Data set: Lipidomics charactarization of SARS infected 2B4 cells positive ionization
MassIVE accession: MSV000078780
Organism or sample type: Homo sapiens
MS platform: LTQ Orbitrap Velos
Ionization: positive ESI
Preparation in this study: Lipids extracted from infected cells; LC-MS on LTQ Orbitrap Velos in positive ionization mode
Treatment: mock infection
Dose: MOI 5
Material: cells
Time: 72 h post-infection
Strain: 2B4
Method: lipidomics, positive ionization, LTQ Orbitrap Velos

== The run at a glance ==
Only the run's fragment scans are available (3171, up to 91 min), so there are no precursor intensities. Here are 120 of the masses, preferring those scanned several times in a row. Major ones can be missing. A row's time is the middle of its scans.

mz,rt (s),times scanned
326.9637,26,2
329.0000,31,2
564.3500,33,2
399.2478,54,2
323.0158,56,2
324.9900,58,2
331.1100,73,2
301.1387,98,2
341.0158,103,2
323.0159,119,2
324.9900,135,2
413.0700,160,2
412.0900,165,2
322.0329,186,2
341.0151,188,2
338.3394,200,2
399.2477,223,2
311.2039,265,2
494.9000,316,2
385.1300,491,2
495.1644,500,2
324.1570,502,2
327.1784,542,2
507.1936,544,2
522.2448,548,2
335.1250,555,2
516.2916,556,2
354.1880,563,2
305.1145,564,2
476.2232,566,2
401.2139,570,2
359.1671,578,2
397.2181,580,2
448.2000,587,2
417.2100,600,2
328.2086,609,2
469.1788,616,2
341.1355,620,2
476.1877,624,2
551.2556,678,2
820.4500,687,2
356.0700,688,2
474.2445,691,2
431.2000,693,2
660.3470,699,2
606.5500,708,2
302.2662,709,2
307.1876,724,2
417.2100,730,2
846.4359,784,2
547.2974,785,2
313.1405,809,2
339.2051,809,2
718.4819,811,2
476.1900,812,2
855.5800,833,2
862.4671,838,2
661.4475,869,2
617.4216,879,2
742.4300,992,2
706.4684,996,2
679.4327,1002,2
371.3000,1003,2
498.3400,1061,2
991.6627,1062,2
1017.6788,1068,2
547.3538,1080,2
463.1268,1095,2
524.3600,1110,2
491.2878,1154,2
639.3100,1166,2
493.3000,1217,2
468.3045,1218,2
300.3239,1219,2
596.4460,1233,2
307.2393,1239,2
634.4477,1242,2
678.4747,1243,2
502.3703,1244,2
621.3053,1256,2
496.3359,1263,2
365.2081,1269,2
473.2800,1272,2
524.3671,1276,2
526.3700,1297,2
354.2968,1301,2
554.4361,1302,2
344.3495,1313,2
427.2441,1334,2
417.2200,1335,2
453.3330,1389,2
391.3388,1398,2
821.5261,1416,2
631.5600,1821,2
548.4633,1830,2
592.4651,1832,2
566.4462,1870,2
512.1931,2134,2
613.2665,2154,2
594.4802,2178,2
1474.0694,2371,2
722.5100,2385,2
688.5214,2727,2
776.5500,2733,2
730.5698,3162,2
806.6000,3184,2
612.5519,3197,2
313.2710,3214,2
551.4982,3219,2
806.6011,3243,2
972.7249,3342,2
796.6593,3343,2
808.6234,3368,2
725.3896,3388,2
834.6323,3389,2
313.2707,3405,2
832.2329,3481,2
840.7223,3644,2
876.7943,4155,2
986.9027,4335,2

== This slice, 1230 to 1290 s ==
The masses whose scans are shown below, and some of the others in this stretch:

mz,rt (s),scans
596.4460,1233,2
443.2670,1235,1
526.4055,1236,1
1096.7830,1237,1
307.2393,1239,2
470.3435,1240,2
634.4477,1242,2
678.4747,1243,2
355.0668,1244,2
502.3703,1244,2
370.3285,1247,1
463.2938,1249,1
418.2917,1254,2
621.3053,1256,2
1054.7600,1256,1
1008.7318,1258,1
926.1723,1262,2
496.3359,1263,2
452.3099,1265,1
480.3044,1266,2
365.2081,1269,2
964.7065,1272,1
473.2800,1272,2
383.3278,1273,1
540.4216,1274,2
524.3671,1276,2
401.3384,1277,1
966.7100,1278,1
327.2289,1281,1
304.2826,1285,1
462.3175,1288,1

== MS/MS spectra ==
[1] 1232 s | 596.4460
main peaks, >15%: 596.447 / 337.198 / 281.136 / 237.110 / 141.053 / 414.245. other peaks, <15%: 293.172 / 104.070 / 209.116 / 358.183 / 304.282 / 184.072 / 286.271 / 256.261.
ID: C34H62NO7+ fits the precursor's mass; [M+H]+ of C34H61NO7. Structure not assigned.
Fragment ions:
  596.447 = precursor
  414.245 = C21H36NO7+
  358.183 = C17H28NO7+
  337.198 = C19H29O5+
  304.282 = C17H38NO3+
  293.172 = C17H25O4+
  281.136 = C15H21O5+
  237.110 = C13H17O4+
  209.116 = C12H17O3+
  141.053 = C7H9O3+
  104.070 = C4H10NO2+

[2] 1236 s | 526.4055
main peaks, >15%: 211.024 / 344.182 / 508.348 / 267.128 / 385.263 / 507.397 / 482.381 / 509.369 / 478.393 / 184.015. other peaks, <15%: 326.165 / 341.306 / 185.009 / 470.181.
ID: Best ion formula, uncertain: C30H56NO6+. A better scan would help confirm this.

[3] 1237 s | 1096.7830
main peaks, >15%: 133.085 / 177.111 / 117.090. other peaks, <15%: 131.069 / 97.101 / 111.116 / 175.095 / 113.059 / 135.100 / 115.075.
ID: Likely formula C54H110O20 ([M+NH4]+, ion C54H114NO20+).
Chance of each structure for C54H110O20 [M+NH4]+:
  45% CCCCCCCCCCCCCCCCOCCOCCOCCOCCOCCOCCOCCOCCOCCOCCOCCOCCOCCOCCOCCOCCOCCOCCOCCO
  55% not listed
Fragment ions:
  177.111 = C8H17O4+
  175.095 = C8H15O4+
  133.085 = C6H13O3+
  131.069 = C6H11O3+
  117.090 = C6H13O2+
  113.059 = C6H9O2+
  111.116 = C8H15+
  97.101 = C7H13+

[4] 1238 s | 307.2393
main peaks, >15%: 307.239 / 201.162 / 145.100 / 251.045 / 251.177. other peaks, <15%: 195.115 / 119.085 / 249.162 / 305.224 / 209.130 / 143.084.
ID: Precursor loses C4H8 to 251.177. Small ions: 145.100 C11H13+, 119.085 C9H11+. Formula: undetermined. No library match.

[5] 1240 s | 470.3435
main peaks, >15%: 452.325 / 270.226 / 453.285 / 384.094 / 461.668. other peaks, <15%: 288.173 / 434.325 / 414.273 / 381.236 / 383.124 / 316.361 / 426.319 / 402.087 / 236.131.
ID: Best ion formula, uncertain: C26H48NO6+. A better scan would help confirm this. Much of the strong signal is not assigned to this ion.

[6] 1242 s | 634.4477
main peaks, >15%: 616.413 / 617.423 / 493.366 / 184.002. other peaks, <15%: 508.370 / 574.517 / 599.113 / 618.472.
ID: Likely Nonoxynol-9, CCCCCCCCCc1ccc(OCCOCCOCCOCCOCCOCCOCCOCCOCCO)cc1 (C33H60O10, [M+NH4]+). A better scan would help confirm this.
Chance of each structure for C33H60O10 [M+NH4]+:
  74% Nonoxynol-9, CCCCCCCCCc1ccc(OCCOCCOCCOCCOCCOCCOCCOCCOCCO)cc1
  26% not listed
Fragment ions:
  617.423 = C33H61O10+ (loss of NH3)
  616.413 = C33H60O10+•

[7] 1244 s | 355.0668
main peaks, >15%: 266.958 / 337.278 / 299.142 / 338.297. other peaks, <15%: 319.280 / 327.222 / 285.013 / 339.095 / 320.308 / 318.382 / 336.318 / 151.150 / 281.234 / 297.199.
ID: Likely siloxane background ion. A better scan would help confirm this.

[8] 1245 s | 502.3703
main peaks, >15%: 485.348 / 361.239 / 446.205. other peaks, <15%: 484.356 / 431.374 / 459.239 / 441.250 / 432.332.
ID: Best ion formula, uncertain: C27H52NO7+. A better scan would help confirm this.

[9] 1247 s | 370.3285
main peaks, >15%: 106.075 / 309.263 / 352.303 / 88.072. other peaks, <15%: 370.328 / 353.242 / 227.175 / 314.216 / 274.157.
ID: Composition C22H44NO3+; not identified further. A better scan would help confirm this. Much of the strong signal is not assigned to this ion.

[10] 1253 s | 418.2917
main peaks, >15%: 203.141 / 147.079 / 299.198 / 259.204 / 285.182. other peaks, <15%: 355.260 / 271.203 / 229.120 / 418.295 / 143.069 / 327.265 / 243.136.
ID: Composition C25H40NO4+; not identified further.
Fragment ions:
  418.295 = precursor
  355.260 = C24H35O2+ (loss of CH5NO2)
  327.265 = C23H35O+ (loss of C2H5NO3)
  299.198 = C20H27O2+
  285.182 = C19H25O2+
  271.203 = C19H27O+
  259.204 = C18H27O+
  229.120 = C15H17O2+
  203.141 = C14H19O+
  147.079 = C10H11O+
  143.069 = C7H11O3+

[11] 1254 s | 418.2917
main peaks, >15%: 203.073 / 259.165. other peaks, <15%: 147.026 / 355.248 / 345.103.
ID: Composition C25H40NO4+; not identified further. A better scan would help confirm this.

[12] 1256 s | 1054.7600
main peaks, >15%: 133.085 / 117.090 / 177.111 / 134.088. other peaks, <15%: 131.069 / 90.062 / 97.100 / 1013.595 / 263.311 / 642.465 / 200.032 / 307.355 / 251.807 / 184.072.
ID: Small ions: 133.085 C6H13O3+, 117.090 C6H13O2+, 97.100 C7H13+. Formula: undetermined. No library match.

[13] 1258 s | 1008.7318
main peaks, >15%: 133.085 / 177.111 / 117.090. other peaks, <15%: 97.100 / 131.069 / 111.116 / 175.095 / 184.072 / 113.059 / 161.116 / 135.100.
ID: Tentatively CCCCCCCCCCCCCCCCOCCOCCOCCOCCOCCOCCOCCOCCOCCOCCOCCOCCOCCOCCOCCOCCOCCO or a related isomer (C50H102O18, [M+NH4]+).
Fragment ions:
  177.111 = C8H17O4+
  175.095 = C8H15O4+
  133.085 = C6H13O3+
  131.069 = C6H11O3+
  117.090 = C6H13O2+
  111.116 = C8H15+
  97.100 = C7H13+

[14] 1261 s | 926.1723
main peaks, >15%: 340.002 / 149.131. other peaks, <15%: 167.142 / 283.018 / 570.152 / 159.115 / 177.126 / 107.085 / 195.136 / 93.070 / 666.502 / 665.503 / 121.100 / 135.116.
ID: Small ions: 167.142 C11H19O+, 149.131 C11H17+. Formula: undetermined. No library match.

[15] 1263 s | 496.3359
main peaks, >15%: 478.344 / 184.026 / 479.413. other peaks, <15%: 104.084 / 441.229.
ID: Composition C24H51NO7P+; not identified further. A better scan would help confirm this. Much of the strong signal is not assigned to this ion.

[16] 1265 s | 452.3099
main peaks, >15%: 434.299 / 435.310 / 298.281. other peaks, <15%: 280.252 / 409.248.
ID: Tentatively the lipid LPE O-17:1 (C22H46NO6P, [M+H]+). A better scan would help confirm this.
Fragment ions:
  434.299 = C22H45NO5P+ (loss of H2O)

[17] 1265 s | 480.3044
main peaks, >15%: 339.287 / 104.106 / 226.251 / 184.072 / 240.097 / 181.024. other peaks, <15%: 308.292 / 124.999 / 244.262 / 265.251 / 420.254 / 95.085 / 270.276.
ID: Composition C23H47NO7P+; not identified further. Class: Glycerophospholipids.
Fragment ions:
  339.287 = C21H39O3+
  308.292 = C20H38NO+
  244.262 = C15H34NO+
  240.097 = C8H19NO5P+
  226.251 = C15H32N+
  184.072 = C5H15NO4P+
  181.024 = C5H10O5P+
  124.999 = C2H6O4P+
  104.106 = C5H14NO+

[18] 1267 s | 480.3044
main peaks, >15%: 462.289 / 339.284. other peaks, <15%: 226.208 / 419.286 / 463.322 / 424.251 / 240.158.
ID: Composition C23H47NO7P+; not identified further.

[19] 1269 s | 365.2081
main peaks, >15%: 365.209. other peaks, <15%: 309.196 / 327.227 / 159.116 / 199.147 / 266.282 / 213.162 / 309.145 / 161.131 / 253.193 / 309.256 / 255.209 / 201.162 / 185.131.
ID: Precursor loses C4H8 to 309.145. Small ions: 161.131 C12H17+, 159.116 C12H15+. Formula: undetermined. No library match.

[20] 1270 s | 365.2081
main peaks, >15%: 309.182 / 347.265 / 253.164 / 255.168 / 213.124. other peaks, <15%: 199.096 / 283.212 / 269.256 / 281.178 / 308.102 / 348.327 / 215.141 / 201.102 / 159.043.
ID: Best ion formula, uncertain: C24H29O3+.

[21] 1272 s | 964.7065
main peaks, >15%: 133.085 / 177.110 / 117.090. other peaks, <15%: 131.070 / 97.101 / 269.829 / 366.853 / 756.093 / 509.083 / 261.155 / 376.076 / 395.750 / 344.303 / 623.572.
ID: Likely formula C48H98O17 ([M+NH4]+, ion C48H102NO17+).
Chance of each structure for C48H98O17 [M+NH4]+:
  47% CCCCCCCCCCCCCCCCOCCOCCOCCOCCOCCOCCOCCOCCOCCOCCOCCOCCOCCOCCOCCOCCO
  53% not listed
Fragment ions:
  177.110 = C8H17O4+
  133.085 = C6H13O3+
  131.070 = C6H11O3+
  117.090 = C6H13O2+
  97.101 = C7H13+

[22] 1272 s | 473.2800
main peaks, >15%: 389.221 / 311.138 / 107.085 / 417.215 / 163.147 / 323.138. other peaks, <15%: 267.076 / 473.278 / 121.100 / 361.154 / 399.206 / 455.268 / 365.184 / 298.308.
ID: Small ions: 163.147 C12H19+, 121.100 C9H13+, 107.085 C8H11+. Formula: undetermined. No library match.

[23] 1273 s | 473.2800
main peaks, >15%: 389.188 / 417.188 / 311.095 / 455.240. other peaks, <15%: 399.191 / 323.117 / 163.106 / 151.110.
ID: Tentative formulas, best first: C35H37O+, score 0.09. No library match.

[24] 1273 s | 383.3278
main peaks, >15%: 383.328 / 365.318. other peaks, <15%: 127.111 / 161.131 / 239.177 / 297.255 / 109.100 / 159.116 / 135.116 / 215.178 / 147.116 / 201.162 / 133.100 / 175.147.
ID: Composition C27H43O+; not identified further. Class: Steroids and steroid derivatives.
Fragment ions:
  383.328 = precursor
  365.318 = C27H41+ (loss of H2O)
  297.255 = C22H33+ (loss of C5H10O)
  239.177 = C18H23+
  215.178 = C16H23+
  201.162 = C15H21+
  175.147 = C13H19+
  161.131 = C12H17+
  159.116 = C12H15+
  147.116 = C11H15+
  135.116 = C10H15+
  133.100 = C10H13+
  127.111 = C8H15O+
  109.100 = C8H13+

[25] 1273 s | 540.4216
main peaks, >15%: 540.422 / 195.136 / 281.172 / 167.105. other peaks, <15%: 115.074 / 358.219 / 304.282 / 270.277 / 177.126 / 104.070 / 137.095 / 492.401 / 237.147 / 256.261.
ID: Best ion formula, uncertain: C31H58NO6+.
Fragment ions:
  540.422 = precursor
  492.401 = C30H54NO4+ (loss of CH4O2)
  358.219 = C18H32NO6+
  304.282 = C17H38NO3+
  281.172 = C16H25O4+
  270.277 = C17H36NO+
  256.261 = C16H34NO+
  237.147 = C14H21O3+
  195.136 = C12H19O2+
  177.126 = C12H17O+
  167.105 = C10H15O2+
  137.095 = C9H13O+
  115.074 = C6H11O2+
  104.070 = C4H10NO2+

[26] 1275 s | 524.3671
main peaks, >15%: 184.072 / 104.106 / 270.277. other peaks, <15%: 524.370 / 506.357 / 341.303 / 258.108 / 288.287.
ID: Lipid: LPC 18:0 (C26H54NO7P, [M+H]+).
Fragment ions:
  524.370 = precursor
  506.357 = C26H53NO6P+ (loss of H2O)
  270.277 = C17H36NO+
  184.072 = C5H15NO4P+
  104.106 = C5H14NO+

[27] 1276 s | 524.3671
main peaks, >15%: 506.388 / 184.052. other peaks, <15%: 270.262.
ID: Best ion formula, uncertain: C26H55NO7P+. Much of the strong signal is not assigned to this ion.

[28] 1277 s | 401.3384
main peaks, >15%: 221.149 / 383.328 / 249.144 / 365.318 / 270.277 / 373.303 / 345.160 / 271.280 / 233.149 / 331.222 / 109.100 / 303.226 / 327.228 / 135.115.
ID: Composition C27H45O2+; not identified further.

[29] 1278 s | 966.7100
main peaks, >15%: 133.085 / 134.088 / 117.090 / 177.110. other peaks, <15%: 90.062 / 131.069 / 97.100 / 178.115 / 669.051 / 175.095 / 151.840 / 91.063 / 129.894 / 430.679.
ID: Best ion formula, uncertain: C48H102NO17+. What was isolated is the M+2 isotope of that ion.

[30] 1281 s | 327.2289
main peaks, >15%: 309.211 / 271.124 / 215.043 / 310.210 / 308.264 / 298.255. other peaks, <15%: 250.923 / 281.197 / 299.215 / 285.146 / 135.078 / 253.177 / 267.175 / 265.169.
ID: Composition C22H31O2+; not identified further. A better scan would help confirm this. Much of the strong signal is not assigned to this ion.

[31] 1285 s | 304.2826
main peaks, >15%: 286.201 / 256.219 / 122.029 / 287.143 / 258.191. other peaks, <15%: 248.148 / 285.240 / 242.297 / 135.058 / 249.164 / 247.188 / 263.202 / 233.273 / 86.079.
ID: Composition C17H38NO3+; not identified further. A better scan would help confirm this. Much of the strong signal is not assigned to this ion.

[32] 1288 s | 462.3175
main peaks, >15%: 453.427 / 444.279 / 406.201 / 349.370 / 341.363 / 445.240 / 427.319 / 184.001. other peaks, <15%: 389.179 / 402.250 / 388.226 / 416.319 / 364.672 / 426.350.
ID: Best ion formula, uncertain: C27H44NO5+. Much of the strong signal is not assigned to this ion.

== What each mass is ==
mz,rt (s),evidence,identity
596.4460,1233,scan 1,probably C34H61NO7 [M+H]+
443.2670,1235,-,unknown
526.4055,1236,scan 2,tentatively C30H56NO6+
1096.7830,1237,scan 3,probably C54H110O20 [M+NH4]+
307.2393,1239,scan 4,unknown
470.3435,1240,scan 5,tentatively C26H48NO6+ (the spectrum may be mixed)
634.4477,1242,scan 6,"likely Nonoxynol-9, C33H60O10 [M+NH4]+, usually a lab contaminant"
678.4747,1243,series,"probably an ethoxylated polymer, in a series with steps of C2H4O"
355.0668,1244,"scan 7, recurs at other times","probably a siloxane background ion (perhaps background, or a peak's tail)"
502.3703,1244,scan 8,"tentatively C27H52NO7+, in a PEG-type series, so probably a contaminant"
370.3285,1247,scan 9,probably C22H44NO3+ (the spectrum may be mixed)
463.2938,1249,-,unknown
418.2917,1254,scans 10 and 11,C25H40NO4+
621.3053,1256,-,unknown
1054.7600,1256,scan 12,unknown
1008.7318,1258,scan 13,"tentatively CCCCCCCCCCCCCCCCOCCOCCOCCOCCOCCOCCOCCOCCOCCOCCOCCOCCOCCOCCOCCOCCOCCO or an isomer, C50H102O18 [M+NH4]+, usually a lab contaminant"
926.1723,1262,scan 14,unknown
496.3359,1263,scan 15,probably C24H51NO7P+ (the spectrum may be mixed)
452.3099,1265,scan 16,"tentatively LPE O-17:1, C22H46NO6P [M+H]+"
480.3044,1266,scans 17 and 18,C23H47NO7P+
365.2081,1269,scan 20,tentatively C24H29O3+
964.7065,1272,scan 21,probably C48H98O17 [M+NH4]+
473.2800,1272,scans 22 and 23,unknown
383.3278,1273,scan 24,C27H43O+
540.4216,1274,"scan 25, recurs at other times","tentatively C31H58NO6+ (perhaps background, or a peak's tail)"
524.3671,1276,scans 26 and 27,"LPC 18:0, C26H54NO7P [M+H]+"
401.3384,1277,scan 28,probably C27H45O2+
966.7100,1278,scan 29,perhaps an isotope peak of C48H102NO17+
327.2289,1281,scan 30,probably C22H31O2+ (the spectrum may be mixed)
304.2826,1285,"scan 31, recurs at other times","probably C17H38NO3+ (the spectrum may be mixed) (perhaps background, or a peak's tail)"
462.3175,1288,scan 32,tentatively C27H44NO5+ (the spectrum may be mixed)